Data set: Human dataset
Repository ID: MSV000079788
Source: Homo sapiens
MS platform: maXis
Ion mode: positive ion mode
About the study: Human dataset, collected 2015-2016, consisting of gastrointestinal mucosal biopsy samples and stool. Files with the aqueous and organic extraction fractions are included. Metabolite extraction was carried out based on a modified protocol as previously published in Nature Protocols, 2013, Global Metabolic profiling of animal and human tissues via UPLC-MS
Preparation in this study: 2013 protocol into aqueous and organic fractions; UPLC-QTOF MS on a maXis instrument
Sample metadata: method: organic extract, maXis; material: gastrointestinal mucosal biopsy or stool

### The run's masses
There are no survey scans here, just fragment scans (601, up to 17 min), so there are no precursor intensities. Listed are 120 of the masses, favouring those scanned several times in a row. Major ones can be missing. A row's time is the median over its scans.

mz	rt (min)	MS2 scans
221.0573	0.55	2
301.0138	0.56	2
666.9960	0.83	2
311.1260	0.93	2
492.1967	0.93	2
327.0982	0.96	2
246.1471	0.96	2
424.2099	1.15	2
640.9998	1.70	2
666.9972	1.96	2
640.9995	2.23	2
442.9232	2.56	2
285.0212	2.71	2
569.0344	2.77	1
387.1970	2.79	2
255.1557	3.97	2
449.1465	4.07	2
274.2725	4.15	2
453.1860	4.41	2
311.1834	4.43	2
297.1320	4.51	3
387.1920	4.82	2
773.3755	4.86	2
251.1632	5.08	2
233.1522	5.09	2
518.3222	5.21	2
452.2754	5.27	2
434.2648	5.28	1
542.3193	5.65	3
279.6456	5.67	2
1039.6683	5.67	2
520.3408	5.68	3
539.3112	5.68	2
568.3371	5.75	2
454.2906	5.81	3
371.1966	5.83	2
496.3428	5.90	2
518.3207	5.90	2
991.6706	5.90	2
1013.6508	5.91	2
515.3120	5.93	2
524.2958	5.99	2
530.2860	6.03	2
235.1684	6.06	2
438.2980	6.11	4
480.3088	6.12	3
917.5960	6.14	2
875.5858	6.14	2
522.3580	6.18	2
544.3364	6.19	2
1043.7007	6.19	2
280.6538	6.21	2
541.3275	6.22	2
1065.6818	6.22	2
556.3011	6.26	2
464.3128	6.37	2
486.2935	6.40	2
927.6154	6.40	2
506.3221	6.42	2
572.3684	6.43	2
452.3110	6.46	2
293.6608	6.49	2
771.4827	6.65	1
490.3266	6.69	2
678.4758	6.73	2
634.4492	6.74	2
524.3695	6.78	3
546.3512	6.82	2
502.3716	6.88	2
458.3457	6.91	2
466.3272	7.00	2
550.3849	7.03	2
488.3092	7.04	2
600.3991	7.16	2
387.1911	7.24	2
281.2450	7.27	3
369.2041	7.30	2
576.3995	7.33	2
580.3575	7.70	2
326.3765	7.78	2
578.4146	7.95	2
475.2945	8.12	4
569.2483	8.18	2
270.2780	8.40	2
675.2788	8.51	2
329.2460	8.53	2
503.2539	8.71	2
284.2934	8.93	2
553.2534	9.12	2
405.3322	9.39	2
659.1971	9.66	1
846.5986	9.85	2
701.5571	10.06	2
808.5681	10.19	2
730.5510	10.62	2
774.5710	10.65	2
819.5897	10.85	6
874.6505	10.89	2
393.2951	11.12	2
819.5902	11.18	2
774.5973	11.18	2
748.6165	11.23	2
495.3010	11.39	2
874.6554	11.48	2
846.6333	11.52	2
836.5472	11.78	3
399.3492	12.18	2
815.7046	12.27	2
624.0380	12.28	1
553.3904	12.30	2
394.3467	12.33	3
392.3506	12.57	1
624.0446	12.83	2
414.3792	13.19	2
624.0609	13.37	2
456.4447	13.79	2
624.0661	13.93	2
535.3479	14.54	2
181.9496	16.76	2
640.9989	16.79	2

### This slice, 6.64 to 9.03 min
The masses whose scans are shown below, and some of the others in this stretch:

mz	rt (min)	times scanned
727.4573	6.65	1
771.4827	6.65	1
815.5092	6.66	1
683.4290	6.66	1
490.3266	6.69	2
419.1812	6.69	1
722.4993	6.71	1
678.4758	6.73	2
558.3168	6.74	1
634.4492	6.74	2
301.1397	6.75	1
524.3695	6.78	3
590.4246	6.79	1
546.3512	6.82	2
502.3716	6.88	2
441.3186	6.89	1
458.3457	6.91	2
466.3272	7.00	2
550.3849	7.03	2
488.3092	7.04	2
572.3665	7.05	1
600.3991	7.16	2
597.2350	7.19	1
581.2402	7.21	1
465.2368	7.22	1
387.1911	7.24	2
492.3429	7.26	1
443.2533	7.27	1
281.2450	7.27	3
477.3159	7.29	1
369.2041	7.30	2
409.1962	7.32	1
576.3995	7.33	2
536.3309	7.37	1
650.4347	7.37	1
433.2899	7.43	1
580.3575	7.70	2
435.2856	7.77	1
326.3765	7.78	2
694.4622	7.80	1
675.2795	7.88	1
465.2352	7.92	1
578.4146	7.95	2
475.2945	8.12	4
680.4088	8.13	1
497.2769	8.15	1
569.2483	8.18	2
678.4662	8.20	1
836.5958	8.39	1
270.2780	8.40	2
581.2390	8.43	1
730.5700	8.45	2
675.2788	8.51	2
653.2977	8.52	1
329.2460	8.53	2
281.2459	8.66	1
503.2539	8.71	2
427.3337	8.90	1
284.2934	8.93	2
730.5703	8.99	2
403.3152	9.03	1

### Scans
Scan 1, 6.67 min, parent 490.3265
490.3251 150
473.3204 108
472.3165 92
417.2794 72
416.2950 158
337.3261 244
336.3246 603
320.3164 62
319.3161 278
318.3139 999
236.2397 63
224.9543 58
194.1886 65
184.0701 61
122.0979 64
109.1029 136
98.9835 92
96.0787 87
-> Tentatively the lipid LPE O-20:3 (C25H48NO6P, [M+H]+).
Fragment ions: 98.9835 H4O4P+ | 194.1886 C13H24N+ | 318.3139 C22H40N+ (loss of C3H9O6P) | 336.3246 C22H42NO+ (loss of C3H7O5P) | 472.3165 C25H47NO5P+ (loss of H2O) | 490.3251 precursor

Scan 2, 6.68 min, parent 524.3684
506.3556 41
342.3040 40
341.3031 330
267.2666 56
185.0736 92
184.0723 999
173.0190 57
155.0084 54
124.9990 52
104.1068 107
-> [M+H]+ of LPC 18:0, C26H54NO7P (rule-based lipid annotation).
Fragment ions: 104.1068 C5H14NO+ | 124.9990 C2H6O4P+ | 267.2666 C18H35O+ | 341.3031 C21H41O3+ (loss of C5H14NO4P)

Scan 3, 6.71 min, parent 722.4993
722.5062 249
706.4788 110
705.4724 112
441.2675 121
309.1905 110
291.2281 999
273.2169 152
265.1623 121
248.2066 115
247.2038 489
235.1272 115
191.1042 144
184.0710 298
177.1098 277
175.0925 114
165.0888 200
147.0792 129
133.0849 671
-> Ion formula probably C37H72NO12+. Some main peaks are unassigned, so the spectrum may be mixed.

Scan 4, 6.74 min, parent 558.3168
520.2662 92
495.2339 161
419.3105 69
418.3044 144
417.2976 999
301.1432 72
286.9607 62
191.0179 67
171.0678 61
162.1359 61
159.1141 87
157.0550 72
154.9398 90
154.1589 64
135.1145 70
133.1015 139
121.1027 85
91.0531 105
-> Ion formula probably C28H49NO8P+.
Fragment ions: 91.0531 C7H7+ | 133.1015 C10H13+ | 154.1589 C10H20N+ | 301.1432 C18H21O4+ | 417.2976 C26H41O4+ (loss of C2H8NO4P) | 418.3044 C22H45NO4P+ (loss of C6H4O4)

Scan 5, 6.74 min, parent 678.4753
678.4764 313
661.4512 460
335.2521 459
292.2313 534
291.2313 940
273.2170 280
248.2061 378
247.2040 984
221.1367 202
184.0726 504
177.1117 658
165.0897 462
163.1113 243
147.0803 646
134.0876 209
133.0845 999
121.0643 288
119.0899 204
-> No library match. Formula: undetermined. Mass differences fit NH3 to 661.4512. Fragments with one fitting formula: 163.1113 C11H15O+.

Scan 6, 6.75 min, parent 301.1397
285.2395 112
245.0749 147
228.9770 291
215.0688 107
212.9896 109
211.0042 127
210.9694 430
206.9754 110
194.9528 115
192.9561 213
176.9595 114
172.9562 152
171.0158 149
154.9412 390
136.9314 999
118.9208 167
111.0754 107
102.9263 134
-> Ion formula probably C16H22NaO4+. Some main peaks are unassigned, so the spectrum may be mixed.

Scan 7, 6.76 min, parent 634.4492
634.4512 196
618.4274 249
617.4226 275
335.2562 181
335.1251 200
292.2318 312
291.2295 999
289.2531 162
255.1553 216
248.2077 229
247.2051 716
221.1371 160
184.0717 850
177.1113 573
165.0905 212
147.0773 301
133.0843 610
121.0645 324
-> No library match. Formula: undetermined. Mass differences fit NH3 to 617.4226. Fragments with one fitting formula: 121.0645 C8H9O+.

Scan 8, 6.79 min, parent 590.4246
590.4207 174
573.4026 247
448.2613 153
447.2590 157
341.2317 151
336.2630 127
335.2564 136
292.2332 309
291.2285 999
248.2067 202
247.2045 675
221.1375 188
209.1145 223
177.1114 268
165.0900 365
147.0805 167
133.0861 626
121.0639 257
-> The ion is C31H60NO9+.
Fragment ions: 121.0639 C8H9O+ | 147.0805 C10H11O+ | 165.0900 C10H13O2+ | 247.2045 C17H27O+ | 336.2630 C21H36O3+• | 341.2317 C19H33O5+ | 447.2590 C22H39O9+ (loss of C9H21N) | 590.4207 precursor

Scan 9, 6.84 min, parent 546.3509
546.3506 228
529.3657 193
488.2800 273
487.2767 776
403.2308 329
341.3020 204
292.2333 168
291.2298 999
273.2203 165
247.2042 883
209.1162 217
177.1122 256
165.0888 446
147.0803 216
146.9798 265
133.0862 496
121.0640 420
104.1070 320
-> Comes out with scan 2, and the two masses fit one molecule, C26H54NO7P, as [M+H]+ there and [M+Na]+ here. The ion is then C26H54NNaO7P+.
Fragment ions: 104.1070 C5H14NO+ | 121.0640 C8H9O+ | 147.0803 C10H11O+ | 165.0888 C8H14NaO2+ | 209.1162 C12H17O3+ | 247.2042 C17H27O+ | 273.2203 C19H29O+ | 341.3020 C21H41O3+ | 487.2767 C23H45NaO7P+ (loss of C3H9N) | 546.3506 precursor

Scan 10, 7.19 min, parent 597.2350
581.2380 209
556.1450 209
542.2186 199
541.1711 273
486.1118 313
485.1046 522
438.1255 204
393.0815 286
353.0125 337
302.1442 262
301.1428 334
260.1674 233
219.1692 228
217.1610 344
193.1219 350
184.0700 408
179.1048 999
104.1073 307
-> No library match. Formula: undetermined. Mass differences fit C4H8 to 541.1711. Fragments with one fitting formula: 104.1073 C5H14NO+. Commonly read as 104.1073 (choline), though other structures fit.

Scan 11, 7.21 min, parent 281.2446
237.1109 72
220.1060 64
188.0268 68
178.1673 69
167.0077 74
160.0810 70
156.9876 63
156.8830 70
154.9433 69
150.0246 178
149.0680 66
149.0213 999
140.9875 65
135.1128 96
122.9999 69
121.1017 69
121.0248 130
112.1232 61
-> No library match. Formula: undetermined.

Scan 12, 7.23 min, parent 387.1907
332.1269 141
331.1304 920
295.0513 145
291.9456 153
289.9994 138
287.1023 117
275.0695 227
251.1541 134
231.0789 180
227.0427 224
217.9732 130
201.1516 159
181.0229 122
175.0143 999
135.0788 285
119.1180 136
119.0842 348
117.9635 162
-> Ion C21H27N2O5+, likely [M+H]+ of C21H26N2O5; structure open.

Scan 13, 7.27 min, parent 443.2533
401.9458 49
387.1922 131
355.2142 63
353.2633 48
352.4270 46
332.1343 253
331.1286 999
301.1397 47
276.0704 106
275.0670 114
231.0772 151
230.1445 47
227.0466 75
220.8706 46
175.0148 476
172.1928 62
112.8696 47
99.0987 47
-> Ion formula probably C25H35N2O5+. This scan alone may not settle the call.

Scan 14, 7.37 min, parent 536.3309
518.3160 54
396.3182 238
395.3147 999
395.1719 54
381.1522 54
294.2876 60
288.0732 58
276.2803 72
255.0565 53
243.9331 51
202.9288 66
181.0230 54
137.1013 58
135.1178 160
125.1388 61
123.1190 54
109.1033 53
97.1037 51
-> Ion formula probably C26H51NO8P+.
Fragment ions: 395.3147 C24H43O4+ (loss of C2H8NO4P)

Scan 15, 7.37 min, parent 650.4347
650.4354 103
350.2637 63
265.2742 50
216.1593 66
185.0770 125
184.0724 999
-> Tentatively the lipid PC 25:1;O (C33H64NO9P, [M+H]+).
Fragment ions: 216.1593 C11H22NO3+ | 650.4354 precursor

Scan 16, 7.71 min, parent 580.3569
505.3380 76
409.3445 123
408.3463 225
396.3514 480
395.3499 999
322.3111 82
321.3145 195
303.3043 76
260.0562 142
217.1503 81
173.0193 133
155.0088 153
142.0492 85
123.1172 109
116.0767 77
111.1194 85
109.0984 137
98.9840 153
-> Tentatively the lipid LPS 22:1 (C28H54NO9P, [M+H]+). This scan alone may not settle the call.
Fragment ions: 98.9840 H4O4P+ | 123.1172 C9H15+ | 142.0492 C6H8NO3+ | 155.0088 C3H8O5P+ | 173.0193 C3H10O6P+ | 303.3043 C22H39+ | 321.3145 C22H41O+ | 395.3499 C25H47O3+ (loss of C3H8NO6P) | 408.3463 C25H46NO3+ (loss of C3H9O6P) | 409.3445 C22H50O4P+ (loss of C6H5NO5)

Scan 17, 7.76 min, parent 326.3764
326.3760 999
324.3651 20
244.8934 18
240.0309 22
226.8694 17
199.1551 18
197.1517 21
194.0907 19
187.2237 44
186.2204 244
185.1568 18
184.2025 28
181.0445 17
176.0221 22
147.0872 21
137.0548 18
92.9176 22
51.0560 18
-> Tentatively Didecyl-dimethylammonium, CCCCCCCCCC[N+](C)(C)CCCCCCCCCC or a related isomer (C22H48N, [M]+).
Fragment ions: 186.2204 C12H28N+ (loss of C10H20) | 326.3760 precursor

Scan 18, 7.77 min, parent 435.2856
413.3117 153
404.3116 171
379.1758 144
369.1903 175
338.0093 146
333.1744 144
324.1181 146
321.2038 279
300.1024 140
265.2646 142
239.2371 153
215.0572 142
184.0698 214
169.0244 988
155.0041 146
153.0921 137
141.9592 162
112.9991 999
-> The ion is C22H44O6P+. This scan alone may not settle the call.

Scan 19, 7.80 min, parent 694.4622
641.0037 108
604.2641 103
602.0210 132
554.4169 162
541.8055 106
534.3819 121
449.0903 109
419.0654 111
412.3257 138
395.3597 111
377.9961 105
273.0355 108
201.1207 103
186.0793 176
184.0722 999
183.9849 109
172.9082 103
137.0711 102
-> Tentatively the lipid PS 29:0 (C35H68NO10P, [M+H]+).

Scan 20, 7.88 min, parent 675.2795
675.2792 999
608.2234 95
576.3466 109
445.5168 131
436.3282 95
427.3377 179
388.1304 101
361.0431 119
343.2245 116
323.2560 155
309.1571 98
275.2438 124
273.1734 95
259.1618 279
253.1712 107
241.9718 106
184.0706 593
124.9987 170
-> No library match. Formula: undetermined.

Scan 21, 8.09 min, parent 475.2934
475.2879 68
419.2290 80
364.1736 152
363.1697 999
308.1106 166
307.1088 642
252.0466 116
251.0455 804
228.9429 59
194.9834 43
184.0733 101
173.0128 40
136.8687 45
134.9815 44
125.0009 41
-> Tentatively bis(2,4-ditert-butylphenyl) hydrogen phosphate, CC(C)(C)c1ccc(OP(=O)(O)Oc2ccc(C(C)(C)C)cc2C(C)(C)C)c(C(C)(C)C)c1 (C28H43O4P, [M+H]+). This scan alone may not settle the call.
Fragment ions: 251.0455 C12H12O4P+ | 307.1088 C16H20O4P+ (loss of C12H24) | 363.1697 C20H28O4P+ (loss of C8H16)
Candidates for C28H43O4P [M+H]+, with the chance of each: bis(2,4-ditert-butylphenyl) hydrogen phosphate, CC(C)(C)c1ccc(OP(=O)(O)Oc2ccc(C(C)(C)C)cc2C(C)(C)C)c(C(C)(C)C)c1, p=0.52 | none of these, p=0.48

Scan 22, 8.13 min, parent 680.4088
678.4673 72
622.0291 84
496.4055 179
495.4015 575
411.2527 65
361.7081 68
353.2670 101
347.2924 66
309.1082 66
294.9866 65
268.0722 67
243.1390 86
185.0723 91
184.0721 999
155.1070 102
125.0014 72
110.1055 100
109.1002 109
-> Tentatively the lipid PS 27:1;O (C33H62NO11P, [M+H]+). This scan alone may not settle the call.
Fragment ions: 109.1002 C8H13+ | 155.1070 C9H15O2+ | 268.0722 C12H15NO4P+ | 309.1082 C12H22O7P+ | 347.2924 C23H39O2+ | 353.2670 C21H37O4+ | 495.4015 C30H55O5+ (loss of C3H8NO6P)

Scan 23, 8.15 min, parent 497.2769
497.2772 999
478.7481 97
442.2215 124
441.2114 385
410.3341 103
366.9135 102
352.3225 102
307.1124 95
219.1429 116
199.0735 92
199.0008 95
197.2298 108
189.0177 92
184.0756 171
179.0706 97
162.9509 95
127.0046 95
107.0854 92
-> Comes out with scan 21, and together they fit one molecule, C28H43O4P, as [M+H]+ there and [M+Na]+ here. From this scan alone: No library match. Formula: undetermined. Fragments with one fitting formula: 107.0854 C8H11+.

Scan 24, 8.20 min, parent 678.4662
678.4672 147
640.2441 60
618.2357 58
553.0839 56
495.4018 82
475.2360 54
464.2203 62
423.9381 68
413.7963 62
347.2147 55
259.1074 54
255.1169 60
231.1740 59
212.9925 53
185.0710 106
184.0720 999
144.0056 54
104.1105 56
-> Tentatively the lipid PC 27:1;O (C35H68NO9P, [M+H]+). This scan alone may not settle the call.
Fragment ions: 144.0056 CH7NO5P+ | 231.1740 C16H23O+ | 255.1169 C20H15+ | 259.1074 C12H20O4P+ | 495.4018 C30H55O5+ (loss of C5H14NO4P) | 678.4672 precursor

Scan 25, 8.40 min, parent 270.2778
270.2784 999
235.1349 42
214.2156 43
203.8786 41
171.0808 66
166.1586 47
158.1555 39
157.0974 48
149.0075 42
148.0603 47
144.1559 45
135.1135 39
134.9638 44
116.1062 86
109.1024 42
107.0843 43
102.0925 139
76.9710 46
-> Ion formula probably C17H36NO+.

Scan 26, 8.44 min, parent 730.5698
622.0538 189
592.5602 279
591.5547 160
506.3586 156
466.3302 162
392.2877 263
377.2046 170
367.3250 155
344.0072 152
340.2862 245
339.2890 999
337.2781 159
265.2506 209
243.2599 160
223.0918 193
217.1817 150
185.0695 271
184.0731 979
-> Ion formula probably C41H81NO7P+. This scan alone may not settle the call.

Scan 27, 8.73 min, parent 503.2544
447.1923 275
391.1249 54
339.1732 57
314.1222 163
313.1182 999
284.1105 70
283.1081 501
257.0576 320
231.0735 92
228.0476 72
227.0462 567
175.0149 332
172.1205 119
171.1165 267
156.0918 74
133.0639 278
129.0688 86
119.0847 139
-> Ion formula probably C28H40O6P+.
Fragment ions: 119.0847 C9H11+ | 129.0688 C10H9+ | 133.0639 C9H9O+ | 171.1165 C13H15+ | 175.0149 C6H8O4P+ | 227.0462 C10H12O4P+ | 283.1081 C14H20O4P+ | 313.1182 C15H22O5P+ (loss of C13H18O) | 339.1732 C25H23O+ | 447.1923 C24H32O6P+ (loss of C4H8)

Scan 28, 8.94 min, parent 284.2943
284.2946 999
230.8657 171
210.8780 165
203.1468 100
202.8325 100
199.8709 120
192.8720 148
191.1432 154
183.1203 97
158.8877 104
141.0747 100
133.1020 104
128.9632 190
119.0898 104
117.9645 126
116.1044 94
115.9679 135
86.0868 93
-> Ion formula probably C18H38NO+. Some main peaks are unassigned, so the spectrum may be mixed.

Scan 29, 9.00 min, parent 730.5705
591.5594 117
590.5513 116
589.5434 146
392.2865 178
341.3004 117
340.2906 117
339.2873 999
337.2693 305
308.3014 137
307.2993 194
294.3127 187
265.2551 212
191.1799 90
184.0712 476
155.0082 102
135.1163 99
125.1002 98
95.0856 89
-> The ion is C41H81NO7P+.

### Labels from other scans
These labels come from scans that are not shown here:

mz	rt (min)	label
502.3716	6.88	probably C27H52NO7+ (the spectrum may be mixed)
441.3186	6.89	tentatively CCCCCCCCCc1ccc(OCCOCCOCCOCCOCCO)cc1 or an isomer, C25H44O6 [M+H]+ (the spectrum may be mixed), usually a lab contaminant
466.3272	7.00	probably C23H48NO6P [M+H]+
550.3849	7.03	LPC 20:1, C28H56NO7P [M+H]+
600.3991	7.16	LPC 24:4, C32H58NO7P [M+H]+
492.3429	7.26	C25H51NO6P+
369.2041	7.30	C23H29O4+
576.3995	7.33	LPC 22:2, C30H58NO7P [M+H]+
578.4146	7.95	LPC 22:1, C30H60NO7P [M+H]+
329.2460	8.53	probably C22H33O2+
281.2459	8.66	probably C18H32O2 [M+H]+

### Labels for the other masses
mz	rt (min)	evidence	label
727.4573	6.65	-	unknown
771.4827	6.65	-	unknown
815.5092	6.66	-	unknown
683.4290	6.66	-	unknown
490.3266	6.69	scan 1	tentatively LPE O-20:3, C25H48NO6P [M+H]+
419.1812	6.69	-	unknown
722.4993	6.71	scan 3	tentatively C37H72NO12+ (the spectrum may be mixed)
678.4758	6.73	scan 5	unknown
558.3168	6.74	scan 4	tentatively C28H49NO8P+
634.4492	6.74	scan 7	unknown
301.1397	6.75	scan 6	tentatively C16H22NaO4+ (the spectrum may be mixed)
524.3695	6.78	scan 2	LPC 18:0, C26H54NO7P [M+H]+
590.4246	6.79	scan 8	C31H60NO9+
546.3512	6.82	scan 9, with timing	probably [M+Na]+ of the molecule that gives 524.3695 (LPC 18:0)
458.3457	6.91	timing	probably [M+NH4]+ of the molecule that gives 441.3186 (tentatively CCCCCCCCCc1ccc(OCCOCCOCCOCCOCCO)cc1 or an isomer), usually a lab contaminant
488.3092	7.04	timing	probably [M+Na]+ of the molecule that gives 466.3272 (C23H48NO6P)
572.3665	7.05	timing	probably [M+Na]+ of the molecule that gives 550.3849 (LPC 20:1)
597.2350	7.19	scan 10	unknown
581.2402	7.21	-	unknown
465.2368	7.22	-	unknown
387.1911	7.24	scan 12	probably C21H26N2O5 [M+H]+
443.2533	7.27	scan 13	tentatively C25H35N2O5+
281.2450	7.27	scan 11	unknown
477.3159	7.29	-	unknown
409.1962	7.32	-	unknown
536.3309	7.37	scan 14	tentatively C26H51NO8P+
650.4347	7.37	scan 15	tentatively PC 25:1;O, C33H64NO9P [M+H]+
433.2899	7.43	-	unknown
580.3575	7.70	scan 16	tentatively LPS 22:1, C28H54NO9P [M+H]+
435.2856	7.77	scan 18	probably C22H44O6P+
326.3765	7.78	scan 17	tentatively Didecyl-dimethylammonium or an isomer, C22H48N [M]+, usually a lab contaminant
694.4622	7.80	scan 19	tentatively PS 29:0, C35H68NO10P [M+H]+
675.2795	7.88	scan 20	unknown
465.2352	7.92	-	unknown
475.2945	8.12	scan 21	tentatively bis(2,4-ditert-butylphenyl) hydrogen phosphate, C28H43O4P [M+H]+, usually a lab contaminant
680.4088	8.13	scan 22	tentatively PS 27:1;O, C33H62NO11P [M+H]+
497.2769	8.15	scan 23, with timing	probably [M+Na]+ of the molecule that gives 475.2945 (C28H43O4P), usually a lab contaminant
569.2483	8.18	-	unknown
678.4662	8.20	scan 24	tentatively PC 27:1;O, C35H68NO9P [M+H]+
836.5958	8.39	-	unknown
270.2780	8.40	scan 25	tentatively C17H36NO+
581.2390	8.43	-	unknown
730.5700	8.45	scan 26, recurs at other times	tentatively C41H81NO7P+ (perhaps background, or a peak's tail)
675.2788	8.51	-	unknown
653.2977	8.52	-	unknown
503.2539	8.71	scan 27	tentatively C28H40O6P+
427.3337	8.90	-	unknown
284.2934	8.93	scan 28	tentatively C18H38NO+ (the spectrum may be mixed)
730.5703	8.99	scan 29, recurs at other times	probably C41H81NO7P+ (perhaps background, or a peak's tail)
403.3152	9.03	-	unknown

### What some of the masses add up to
- At 6.78 min, 2 masses probably come from one molecule, LPC 18:0 (C26H54NO7P): 524.3695 [M+H]+ and 546.3512 [M+Na]+.
- At 6.89 min, 2 masses probably come from one molecule, tentatively CCCCCCCCCc1ccc(OCCOCCOCCOCCOCCO)cc1 or an isomer (C25H44O6), usually a lab contaminant: 441.3186 [M+H]+ and 458.3457 [M+NH4]+.
- At 7.00 min, 2 masses probably come from one molecule, C23H48NO6P: 466.3272 [M+H]+ and 488.3092 [M+Na]+.
- At 7.03 min, 2 masses probably come from one molecule, LPC 20:1 (C28H56NO7P): 550.3849 [M+H]+ and 572.3665 [M+Na]+.
- At 8.12 min, 2 masses probably come from one molecule, tentatively bis(2,4-ditert-butylphenyl) hydrogen phosphate (C28H43O4P), usually a lab contaminant: 475.2945 [M+H]+ and 497.2769 [M+Na]+.